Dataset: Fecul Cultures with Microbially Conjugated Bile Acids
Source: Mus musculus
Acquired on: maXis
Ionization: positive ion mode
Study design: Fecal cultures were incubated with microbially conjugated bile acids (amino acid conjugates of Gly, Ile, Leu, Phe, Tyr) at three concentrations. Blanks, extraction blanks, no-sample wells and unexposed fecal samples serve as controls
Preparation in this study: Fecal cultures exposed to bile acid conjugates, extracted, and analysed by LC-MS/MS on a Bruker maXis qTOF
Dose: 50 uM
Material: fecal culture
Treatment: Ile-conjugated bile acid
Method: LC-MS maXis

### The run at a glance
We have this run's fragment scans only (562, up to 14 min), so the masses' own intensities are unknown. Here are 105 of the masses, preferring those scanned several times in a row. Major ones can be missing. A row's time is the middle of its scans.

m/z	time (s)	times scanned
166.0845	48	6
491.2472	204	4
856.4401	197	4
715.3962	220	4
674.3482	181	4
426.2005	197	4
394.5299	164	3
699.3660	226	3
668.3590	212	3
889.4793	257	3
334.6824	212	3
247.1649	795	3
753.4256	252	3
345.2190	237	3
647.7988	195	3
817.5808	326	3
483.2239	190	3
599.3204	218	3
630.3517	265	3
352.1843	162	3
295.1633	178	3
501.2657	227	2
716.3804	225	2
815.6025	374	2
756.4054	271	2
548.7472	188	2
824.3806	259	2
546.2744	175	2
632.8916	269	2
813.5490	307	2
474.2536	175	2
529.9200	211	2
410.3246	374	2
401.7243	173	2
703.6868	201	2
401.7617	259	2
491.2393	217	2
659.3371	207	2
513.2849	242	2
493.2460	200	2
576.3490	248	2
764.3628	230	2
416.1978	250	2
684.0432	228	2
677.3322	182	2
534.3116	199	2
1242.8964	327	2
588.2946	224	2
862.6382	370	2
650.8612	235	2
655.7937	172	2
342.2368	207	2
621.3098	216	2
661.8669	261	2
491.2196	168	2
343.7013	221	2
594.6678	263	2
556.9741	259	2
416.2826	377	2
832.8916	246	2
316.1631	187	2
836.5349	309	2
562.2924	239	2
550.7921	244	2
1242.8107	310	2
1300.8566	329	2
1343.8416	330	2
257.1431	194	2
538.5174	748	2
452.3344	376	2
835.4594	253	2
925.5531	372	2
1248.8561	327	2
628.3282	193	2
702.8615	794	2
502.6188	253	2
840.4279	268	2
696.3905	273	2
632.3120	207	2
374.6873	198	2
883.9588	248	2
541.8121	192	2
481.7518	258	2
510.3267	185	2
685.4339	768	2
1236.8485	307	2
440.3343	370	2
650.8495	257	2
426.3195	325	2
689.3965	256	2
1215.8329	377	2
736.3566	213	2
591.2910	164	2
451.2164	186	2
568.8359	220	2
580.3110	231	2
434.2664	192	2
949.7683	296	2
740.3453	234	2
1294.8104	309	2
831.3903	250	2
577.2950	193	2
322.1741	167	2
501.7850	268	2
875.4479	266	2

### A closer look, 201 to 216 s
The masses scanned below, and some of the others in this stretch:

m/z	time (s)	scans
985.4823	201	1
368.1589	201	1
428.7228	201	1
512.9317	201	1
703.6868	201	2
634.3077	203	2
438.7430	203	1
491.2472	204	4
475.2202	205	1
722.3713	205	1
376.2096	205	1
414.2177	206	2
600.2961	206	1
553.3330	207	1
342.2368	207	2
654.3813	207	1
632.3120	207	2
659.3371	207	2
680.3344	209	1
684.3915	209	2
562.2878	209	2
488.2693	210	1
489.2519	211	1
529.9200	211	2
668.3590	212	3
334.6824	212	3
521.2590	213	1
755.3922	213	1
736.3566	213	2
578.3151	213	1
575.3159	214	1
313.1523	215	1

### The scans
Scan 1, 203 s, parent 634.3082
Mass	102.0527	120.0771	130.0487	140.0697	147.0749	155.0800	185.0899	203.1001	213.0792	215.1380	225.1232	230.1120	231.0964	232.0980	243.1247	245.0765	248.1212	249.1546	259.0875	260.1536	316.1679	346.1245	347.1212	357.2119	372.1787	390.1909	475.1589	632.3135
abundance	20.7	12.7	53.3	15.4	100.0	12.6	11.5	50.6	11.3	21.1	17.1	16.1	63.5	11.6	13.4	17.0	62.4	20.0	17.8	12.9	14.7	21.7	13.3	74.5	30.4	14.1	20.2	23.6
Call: Ion formula probably C27H46N5O12+. The selected precursor is its M+2 isotope peak.

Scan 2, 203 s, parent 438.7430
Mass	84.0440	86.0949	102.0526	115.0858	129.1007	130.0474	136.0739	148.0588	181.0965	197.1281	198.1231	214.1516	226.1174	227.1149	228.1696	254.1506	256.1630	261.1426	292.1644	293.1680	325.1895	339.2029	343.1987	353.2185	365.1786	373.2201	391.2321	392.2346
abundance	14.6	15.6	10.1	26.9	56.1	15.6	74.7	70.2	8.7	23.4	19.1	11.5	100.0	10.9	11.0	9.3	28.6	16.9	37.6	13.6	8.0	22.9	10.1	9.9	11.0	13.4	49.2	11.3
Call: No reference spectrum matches. No formula scored well. Low-mass fragments fit 115.0858 C5H11N2O+, 86.0949 C5H12N+, 84.0440 C4H6NO+.

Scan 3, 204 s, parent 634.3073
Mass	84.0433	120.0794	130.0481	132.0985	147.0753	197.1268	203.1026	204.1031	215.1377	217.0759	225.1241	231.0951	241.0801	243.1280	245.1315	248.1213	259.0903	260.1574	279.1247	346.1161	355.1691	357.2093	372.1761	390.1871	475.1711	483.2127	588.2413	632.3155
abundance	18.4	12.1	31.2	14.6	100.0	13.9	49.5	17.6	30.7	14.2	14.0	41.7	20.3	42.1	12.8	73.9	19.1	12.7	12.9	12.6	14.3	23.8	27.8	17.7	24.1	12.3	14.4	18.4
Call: Ion formula probably C27H46N5O12+. The selected precursor is its M+2 isotope peak.

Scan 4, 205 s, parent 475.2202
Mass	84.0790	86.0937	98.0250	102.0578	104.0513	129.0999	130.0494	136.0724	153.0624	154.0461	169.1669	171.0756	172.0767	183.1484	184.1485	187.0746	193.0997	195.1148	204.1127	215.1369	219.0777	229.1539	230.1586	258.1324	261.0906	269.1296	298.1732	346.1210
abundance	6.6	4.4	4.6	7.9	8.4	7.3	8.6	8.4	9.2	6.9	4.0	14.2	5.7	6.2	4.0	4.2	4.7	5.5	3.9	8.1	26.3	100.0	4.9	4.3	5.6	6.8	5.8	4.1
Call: C20H35N4O7S+; most likely C20H34N4O7S as [M+H]+. No structure assigned. This scan alone may not settle the call.
Fragment ions:
84.0790 C5H10N+
104.0513 C4H10NS+
129.0999 C6H13N2O+
130.0494 C5H8NO3+
171.0756 C7H11N2O3+
183.1484 C10H19N2O+
187.0746 C12H11O2+
215.1369 C10H19N2O3+
229.1539 C11H21N2O3+
258.1324 C12H20NO5+
269.1296 C13H21N2O2S+
298.1732 C14H24N3O4+ (C6H11NO3S lost)
Ranked candidates for C20H34N4O7S [M+H]+:
CCC(C)C(NC(=O)C1CCCN1C(=O)C(CCSC)NC(=O)C(N)CC(=O)O)C(=O)O (in silico) 8%
CSCCC(NC(=O)C(N)CC(=O)O)C(=O)N1CCCC1C(=O)NC(CC(C)C)C(=O)O (in silico) 3%
not listed 89%

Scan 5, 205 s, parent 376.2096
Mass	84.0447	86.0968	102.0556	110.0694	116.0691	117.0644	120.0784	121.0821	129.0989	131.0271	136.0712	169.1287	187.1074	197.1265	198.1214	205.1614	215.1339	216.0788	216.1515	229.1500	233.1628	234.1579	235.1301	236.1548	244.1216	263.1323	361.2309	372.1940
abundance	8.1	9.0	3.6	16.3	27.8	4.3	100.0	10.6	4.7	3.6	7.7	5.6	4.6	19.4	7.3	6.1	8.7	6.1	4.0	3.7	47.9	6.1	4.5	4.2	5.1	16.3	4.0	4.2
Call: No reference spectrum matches. No formula scored well. Low-mass fragments fit 116.0691 C5H10NO2+, 84.0447 C4H6NO+.

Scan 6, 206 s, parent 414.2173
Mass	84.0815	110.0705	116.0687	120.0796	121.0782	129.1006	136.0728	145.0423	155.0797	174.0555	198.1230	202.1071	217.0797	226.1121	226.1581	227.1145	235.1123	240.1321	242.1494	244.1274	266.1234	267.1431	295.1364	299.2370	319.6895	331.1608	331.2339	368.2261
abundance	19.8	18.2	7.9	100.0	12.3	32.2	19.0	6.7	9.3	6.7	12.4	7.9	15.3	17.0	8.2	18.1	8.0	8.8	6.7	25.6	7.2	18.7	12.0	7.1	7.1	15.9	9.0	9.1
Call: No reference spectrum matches. No formula scored well. Low-mass fragments fit 120.0796 C8H10N+, 116.0687 C5H10NO2+.

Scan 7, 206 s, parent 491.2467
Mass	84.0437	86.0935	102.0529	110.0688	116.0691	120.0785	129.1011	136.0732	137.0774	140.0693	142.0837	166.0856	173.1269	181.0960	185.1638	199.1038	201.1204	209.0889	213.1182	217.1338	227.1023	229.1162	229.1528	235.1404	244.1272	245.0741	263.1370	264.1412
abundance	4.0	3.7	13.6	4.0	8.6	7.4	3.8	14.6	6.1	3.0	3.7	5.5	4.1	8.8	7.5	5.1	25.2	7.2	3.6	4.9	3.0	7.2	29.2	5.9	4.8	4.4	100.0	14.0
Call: Ion formula probably C24H35N4O7+.
Fragment ions:
84.0437 C4H6NO+
116.0691 C5H10NO2+
120.0785 C8H10N+
166.0856 C9H12NO2+
173.1269 C8H17N2O2+
181.0960 C9H13N2O2+
185.1638 C10H21N2O+
201.1204 C9H17N2O3+
209.0889 C10H13N2O3+
229.1162 C10H17N2O4+
229.1528 C11H21N2O3+
235.1404 C13H19N2O2+
244.1272 C10H18N3O4+
245.0741 C9H13N2O6+
263.1370 C14H19N2O3+

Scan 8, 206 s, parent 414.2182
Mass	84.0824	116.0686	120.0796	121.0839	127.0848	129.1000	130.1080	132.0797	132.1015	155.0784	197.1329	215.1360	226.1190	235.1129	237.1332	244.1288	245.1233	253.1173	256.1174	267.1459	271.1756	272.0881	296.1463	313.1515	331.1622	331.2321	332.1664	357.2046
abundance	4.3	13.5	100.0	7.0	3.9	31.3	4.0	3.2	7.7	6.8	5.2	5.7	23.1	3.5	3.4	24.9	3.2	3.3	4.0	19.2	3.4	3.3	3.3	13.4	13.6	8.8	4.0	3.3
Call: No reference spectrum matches. No formula scored well. Low-mass fragments fit 132.1015 C6H14NO2+, 120.0796 C8H10N+, 116.0686 C5H10NO2+.

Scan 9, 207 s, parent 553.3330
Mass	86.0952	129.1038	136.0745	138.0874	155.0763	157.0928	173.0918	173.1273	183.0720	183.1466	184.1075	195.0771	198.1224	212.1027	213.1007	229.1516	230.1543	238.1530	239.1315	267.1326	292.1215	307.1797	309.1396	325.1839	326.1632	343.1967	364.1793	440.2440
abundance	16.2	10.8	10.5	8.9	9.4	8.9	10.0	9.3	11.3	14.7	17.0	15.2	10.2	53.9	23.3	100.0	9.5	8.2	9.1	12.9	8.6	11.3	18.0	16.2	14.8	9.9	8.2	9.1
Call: Ion formula probably C26H45N6O7+. The call may need more than this one scan.
Fragment ions:
86.0952 C5H12N+
136.0745 C8H10NO+
173.0918 C10H11N3+•
173.1273 C8H17N2O2+
183.1466 C10H19N2O+
198.1224 C9H16N3O2+
213.1007 C13H13N2O+
229.1516 C11H21N2O3+
238.1530 C12H20N3O2+
239.1315 C7H19N4O5+
292.1215 C9H18N5O6+
325.1839 C15H25N4O4+
326.1632 C10H24N5O7+
364.1793 C13H26N5O7+ (C13H19N lost)
440.2440 C20H34N5O6+ (C6H11NO lost)
Ranked candidates for C26H44N6O7 [M+H]+:
CC(C)CC(N)C(=O)N1CCCC1C(=O)NC(C(=O)N1CCCC1C(=O)NC(CCC(N)=O)C(=O)O)C(C)C 26%
CCC(C)C(N)C(=O)N1CCCC1C(=O)NC(C(=O)N1CCCC1C(=O)NC(CCC(N)=O)C(=O)O)C(C)C (in silico) 3%
not listed 71%

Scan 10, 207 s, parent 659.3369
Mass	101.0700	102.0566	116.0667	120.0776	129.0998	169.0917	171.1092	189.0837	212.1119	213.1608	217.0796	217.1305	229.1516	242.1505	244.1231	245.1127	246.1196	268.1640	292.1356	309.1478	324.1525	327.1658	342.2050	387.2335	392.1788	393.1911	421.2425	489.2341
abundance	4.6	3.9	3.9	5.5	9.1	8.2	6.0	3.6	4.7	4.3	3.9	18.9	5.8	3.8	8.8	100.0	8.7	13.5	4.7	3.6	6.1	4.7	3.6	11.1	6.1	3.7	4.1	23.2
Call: Ion formula probably C32H47N6O9+.
Fragment ions:
101.0700 C4H9N2O+
213.1608 C16H21+
217.1305 C13H17N2O+
229.1516 C11H21N2O3+
244.1231 C5H18N5O6+
245.1127 C11H13N6O+
268.1640 C13H22N3O3+
324.1525 C15H22N3O5+
489.2341 C29H33N2O5+
Ranked candidates for C32H46N6O9 [M+H]+:
CC(NC(=O)C(N)C(C)C)C(=O)N1CCCC1C(=O)NC(Cc1ccccc1)C(=O)N1CCCC1C(=O)NC(CCC(=O)O)C(=O)O 40%
not listed 60%

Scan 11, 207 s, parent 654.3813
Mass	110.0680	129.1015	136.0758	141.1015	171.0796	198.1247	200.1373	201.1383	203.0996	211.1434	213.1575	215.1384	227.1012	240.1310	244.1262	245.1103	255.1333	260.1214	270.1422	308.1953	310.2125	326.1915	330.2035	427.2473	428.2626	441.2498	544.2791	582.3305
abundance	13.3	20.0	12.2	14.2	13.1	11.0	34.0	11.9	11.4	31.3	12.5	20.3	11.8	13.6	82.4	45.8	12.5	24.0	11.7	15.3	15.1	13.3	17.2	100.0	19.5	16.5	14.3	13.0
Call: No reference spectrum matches. No formula scored well. Low-mass fragments fit 141.1015 C7H13N2O+, 129.1015 C6H13N2O+.

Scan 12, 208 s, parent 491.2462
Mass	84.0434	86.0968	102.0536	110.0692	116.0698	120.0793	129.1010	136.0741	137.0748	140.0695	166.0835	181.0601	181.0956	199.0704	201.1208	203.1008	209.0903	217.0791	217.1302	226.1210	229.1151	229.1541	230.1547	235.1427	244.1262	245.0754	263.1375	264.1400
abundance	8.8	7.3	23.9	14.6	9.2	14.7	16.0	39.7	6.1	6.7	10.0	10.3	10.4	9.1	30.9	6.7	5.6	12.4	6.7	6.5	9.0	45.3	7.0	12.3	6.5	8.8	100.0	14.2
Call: C24H35N4O7+; most likely C24H34N4O7 as [M+H]+. No structure assigned.
Fragment ions:
84.0434 C4H6NO+
102.0536 C4H8NO2+
110.0692 C5H8N3+
116.0698 C5H10NO2+
120.0793 C8H10N+
129.1010 C6H13N2O+
136.0741 C8H10NO+
140.0695 C7H10NO2+
181.0601 C8H9N2O3+
181.0956 C9H13N2O2+
199.0704 C8H11N2O4+
201.1208 C9H17N2O3+
203.1008 C8H15N2O4+
209.0903 C10H13N2O3+
217.0791 C8H13N2O5+
217.1302 C13H17N2O+
226.1210 C15H16NO+
229.1151 C10H17N2O4+
229.1541 C11H21N2O3+
235.1427 C13H19N2O2+
244.1262 C10H18N3O4+
245.0754 C9H13N2O6+
263.1375 C14H19N2O3+
Ranked candidates for C24H34N4O7 [M+H]+:
CC(C)C(NC(=O)C(N)CCC(=O)O)C(=O)N1CCCC1C(=O)NC(Cc1ccccc1)C(=O)O (in silico) 11%
CCC(C)C(NC(=O)C(N)CC(=O)O)C(=O)N1CCCC1C(=O)NC(Cc1ccccc1)C(=O)O 10%
not listed 79%

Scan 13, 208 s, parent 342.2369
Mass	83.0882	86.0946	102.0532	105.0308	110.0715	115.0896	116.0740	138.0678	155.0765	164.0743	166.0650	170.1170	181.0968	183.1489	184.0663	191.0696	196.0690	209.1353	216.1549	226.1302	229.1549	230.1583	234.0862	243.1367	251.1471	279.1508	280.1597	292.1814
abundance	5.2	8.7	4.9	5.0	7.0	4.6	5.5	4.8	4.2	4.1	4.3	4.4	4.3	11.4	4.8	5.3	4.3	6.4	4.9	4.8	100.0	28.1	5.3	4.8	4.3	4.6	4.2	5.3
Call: [M+H]+ of C17H31N3O4; a weak lead is diprotin A, CCC(C)C(N)C(=O)N1CCCC1C(=O)NC(C(=O)O)C(C)CC or something close to it. Likely class: Carboxylic acids and derivatives.
Fragment ions:
86.0946 C5H12N+
102.0532 C4H8NO2+
170.1170 C9H16NO2+ (C8H16N2O2 lost)
226.1302 C14H16N3+
Ranked candidates for C17H31N3O4 [M+H]+:
diprotin A, CCC(C)C(N)C(=O)N1CCCC1C(=O)NC(C(=O)O)C(C)CC 24%
CCC(C)C(N)C(=O)N1CCC(C(=O)NC(C(=O)O)C(C)C)CC1 7%
CC(C)CC(N)C(=O)N1CCC(C(=O)NC(C(=O)O)C(C)C)CC1 4%
Ile-Pro-Leu, CCC(C)C(N)C(=O)N1CCCC1C(=O)NC(CC(C)C)C(=O)O 3%
not listed 62%

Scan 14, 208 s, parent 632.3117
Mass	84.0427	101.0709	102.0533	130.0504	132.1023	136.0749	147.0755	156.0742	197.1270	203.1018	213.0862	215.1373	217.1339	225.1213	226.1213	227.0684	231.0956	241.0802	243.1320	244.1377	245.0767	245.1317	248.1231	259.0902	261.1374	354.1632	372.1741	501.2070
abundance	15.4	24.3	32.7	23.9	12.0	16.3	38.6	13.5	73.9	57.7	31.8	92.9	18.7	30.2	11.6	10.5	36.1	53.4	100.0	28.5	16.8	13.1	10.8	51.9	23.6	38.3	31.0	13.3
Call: C27H46N5O12+; most likely C27H45N5O12 as [M+H]+. No structure assigned. This scan alone may not settle the call.
Fragment ions:
84.0427 C4H6NO+
101.0709 C4H9N2O+
102.0533 C4H8NO2+
130.0504 C8H6N2+•
136.0749 C8H10NO+
147.0755 C5H11N2O3+
156.0742 C6H10N3O2+
197.1270 C10H17N2O2+
203.1018 C8H15N2O4+
213.0862 C9H13N2O4+
215.1373 C10H19N2O3+
225.1213 C11H17N2O3+
226.1213 C15H16NO+
227.0684 C14H11O3+
231.0956 C9H15N2O5+
241.0802 C10H13N2O5+
243.1320 C11H19N2O4+
245.1317 C19H17+
259.0902 C10H15N2O6+
261.1374 C18H17N2+
354.1632 C16H24N3O6+
372.1741 C16H26N3O7+
501.2070 C25H31N3O8+•

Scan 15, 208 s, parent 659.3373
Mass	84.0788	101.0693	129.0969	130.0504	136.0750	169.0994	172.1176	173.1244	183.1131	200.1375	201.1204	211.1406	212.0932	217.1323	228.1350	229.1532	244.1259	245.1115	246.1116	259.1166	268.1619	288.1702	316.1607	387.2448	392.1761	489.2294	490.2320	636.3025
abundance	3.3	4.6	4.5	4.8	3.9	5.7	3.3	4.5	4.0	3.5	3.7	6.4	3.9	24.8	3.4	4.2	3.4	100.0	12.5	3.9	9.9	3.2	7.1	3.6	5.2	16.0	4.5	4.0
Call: [M+H]+ of C32H46N6O9; probably CC(NC(=O)C(N)C(C)C)C(=O)N1CCCC1C(=O)NC(Cc1ccccc1)C(=O)N1CCCC1C(=O)NC(CCC(=O)O)C(=O)O or a near isomer. Likely class: Carboxylic acids and derivatives. This scan alone may not settle the call.
Fragment ions:
101.0693 C4H9N2O+
169.0994 C13H13+
217.1323 C13H17N2O+
229.1532 C11H21N2O3+
246.1116 C14H16NO3+
268.1619 C13H22N3O3+
489.2294 C24H33N4O7+ (C8H14N2O2 lost)

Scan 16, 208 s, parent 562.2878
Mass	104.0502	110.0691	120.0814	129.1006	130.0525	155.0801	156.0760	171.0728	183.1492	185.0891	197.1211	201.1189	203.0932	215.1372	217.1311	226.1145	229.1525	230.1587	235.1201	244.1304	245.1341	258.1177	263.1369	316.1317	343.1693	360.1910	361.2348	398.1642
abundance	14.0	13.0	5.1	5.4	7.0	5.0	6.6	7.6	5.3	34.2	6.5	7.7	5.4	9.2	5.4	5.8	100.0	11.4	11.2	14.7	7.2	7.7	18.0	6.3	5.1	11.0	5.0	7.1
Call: C24H44N5O8S+; most likely C24H43N5O8S as [M+H]+. No structure assigned. This scan alone may not settle the call.
Fragment ions:
110.0691 C5H8N3+
129.1006 C6H13N2O+
155.0801 C7H11N2O2+
156.0760 C6H10N3O2+
203.0932 C7H15N4OS+
215.1372 C10H19N2O3+
217.1311 C13H17N2O+
229.1525 C11H21N2O3+
244.1304 C15H18NO2+
263.1369 C14H19N2O3+
360.1910 C16H30N3O4S+

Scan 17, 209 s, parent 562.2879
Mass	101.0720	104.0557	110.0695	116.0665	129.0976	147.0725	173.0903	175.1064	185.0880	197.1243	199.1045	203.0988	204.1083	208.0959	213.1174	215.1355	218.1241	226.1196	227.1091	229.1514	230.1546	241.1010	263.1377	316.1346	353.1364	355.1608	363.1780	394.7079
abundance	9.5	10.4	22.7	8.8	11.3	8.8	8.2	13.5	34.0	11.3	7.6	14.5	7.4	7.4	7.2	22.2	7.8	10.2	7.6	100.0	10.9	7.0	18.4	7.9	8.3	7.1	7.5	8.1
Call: C24H44N5O8S+; most likely C24H43N5O8S as [M+H]+. No structure assigned. This scan alone may not settle the call.
Fragment ions:
110.0695 C5H8N3+
173.0903 C7H13N2O3+
175.1064 C7H15N2O3+
185.0880 C6H11N5O2+•
197.1243 C8H15N5O+•
208.0959 C11H14NO3+
213.1174 C5H17N4O5+
229.1514 C11H21N2O3+
263.1377 C14H19N2O3+
355.1608 C12H27N4O6S+

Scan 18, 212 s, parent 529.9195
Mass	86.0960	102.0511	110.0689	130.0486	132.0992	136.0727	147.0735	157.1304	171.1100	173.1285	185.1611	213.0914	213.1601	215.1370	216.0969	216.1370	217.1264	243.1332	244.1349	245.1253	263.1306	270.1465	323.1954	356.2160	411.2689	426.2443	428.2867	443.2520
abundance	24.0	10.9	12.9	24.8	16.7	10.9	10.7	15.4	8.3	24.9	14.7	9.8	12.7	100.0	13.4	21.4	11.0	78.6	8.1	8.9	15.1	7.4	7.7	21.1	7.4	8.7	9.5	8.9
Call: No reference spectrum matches. No formula scored well. Low-mass fragments fit 130.0486 C5H8NO3+, 86.0960 C5H12N+.

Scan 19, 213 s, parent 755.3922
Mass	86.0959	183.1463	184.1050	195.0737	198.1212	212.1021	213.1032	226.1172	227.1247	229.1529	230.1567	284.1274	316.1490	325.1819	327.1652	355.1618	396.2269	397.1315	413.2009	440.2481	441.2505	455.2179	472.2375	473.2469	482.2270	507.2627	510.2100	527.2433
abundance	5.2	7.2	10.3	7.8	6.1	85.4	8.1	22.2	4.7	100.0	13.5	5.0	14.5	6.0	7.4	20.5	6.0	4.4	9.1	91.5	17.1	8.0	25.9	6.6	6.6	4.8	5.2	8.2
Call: C33H55N8O12+; most likely C33H54N8O12 as [M+H]+. No structure assigned.
Fragment ions:
86.0959 C5H12N+
195.0737 C9H11N2O3+
198.1212 C9H16N3O2+
226.1172 C10H16N3O3+
227.1247 C12H19O4+
229.1529 C11H21N2O3+
482.2270 C19H36N3O11+
510.2100 C17H32N7O11+

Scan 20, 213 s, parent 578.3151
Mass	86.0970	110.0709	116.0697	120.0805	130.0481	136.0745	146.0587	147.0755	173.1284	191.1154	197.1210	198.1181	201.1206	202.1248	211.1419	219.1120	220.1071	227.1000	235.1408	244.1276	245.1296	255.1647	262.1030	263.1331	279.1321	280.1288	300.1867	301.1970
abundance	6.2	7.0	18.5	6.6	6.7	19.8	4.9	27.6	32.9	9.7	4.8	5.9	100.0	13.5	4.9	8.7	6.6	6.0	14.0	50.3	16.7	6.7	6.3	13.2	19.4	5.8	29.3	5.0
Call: C28H44N5O8+; most likely C28H43N5O8 as [M+H]+. No structure assigned.
Fragment ions:
110.0709 C5H8N3+
116.0697 C5H10NO2+
120.0805 C8H10N+
130.0481 C5H8NO3+
136.0745 C8H10NO+
146.0587 C9H8NO+
147.0755 C5H11N2O3+
191.1154 C11H15N2O+
197.1210 C5H17N4O4+
201.1206 C9H17N2O3+
211.1419 C11H19N2O2+
219.1120 C12H15N2O2+
227.1000 C10H15N2O4+
235.1408 C13H19N2O2+
244.1276 C10H18N3O4+
255.1647 C8H23N4O5+
263.1331 C9H19N4O5+
279.1321 C14H19N2O4+
301.1970 C16H29O5+

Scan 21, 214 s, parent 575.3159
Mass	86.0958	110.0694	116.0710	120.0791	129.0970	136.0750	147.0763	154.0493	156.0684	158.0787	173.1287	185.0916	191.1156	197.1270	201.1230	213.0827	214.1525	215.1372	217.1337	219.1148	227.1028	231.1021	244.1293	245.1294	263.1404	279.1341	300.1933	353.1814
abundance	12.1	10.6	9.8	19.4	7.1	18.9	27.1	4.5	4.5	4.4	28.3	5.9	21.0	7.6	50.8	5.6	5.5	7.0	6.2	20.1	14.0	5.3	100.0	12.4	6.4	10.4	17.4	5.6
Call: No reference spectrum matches. No formula scored well. Low-mass fragments fit 136.0750 C8H10NO+, 120.0791 C8H10N+, 86.0958 C5H12N+.

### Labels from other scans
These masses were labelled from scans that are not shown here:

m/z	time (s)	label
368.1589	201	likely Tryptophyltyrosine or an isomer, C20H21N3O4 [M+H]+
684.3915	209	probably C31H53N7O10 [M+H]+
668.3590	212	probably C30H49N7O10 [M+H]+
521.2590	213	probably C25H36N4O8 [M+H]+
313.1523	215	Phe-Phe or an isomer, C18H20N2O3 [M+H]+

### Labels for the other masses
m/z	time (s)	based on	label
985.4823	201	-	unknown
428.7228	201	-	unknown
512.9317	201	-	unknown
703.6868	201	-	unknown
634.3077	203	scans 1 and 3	perhaps an isotope peak of C27H46N5O12+
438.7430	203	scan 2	unknown
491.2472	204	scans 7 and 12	probably C24H34N4O7 [M+H]+
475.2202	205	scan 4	probably C20H34N4O7S [M+H]+
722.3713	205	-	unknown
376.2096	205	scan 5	unknown
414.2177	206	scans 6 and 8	unknown
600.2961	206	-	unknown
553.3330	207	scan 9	tentatively C26H45N6O7+
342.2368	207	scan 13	tentatively diprotin A or an isomer, C17H31N3O4 [M+H]+
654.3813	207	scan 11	unknown
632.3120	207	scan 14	probably C27H45N5O12 [M+H]+
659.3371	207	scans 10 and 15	likely CC(NC(=O)C(N)C(C)C)C(=O)N1CCCC1C(=O)NC(Cc1ccccc1)C(=O)N1CCCC1C(=O)NC(CCC(=O)O)C(=O)O or an isomer, C32H46N6O9 [M+H]+
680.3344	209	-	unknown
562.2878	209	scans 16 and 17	probably C24H43N5O8S [M+H]+
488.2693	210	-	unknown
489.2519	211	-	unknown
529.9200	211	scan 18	unknown
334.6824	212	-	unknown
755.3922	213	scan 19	probably C33H54N8O12 [M+H]+
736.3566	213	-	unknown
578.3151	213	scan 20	probably C28H43N5O8 [M+H]+
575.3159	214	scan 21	unknown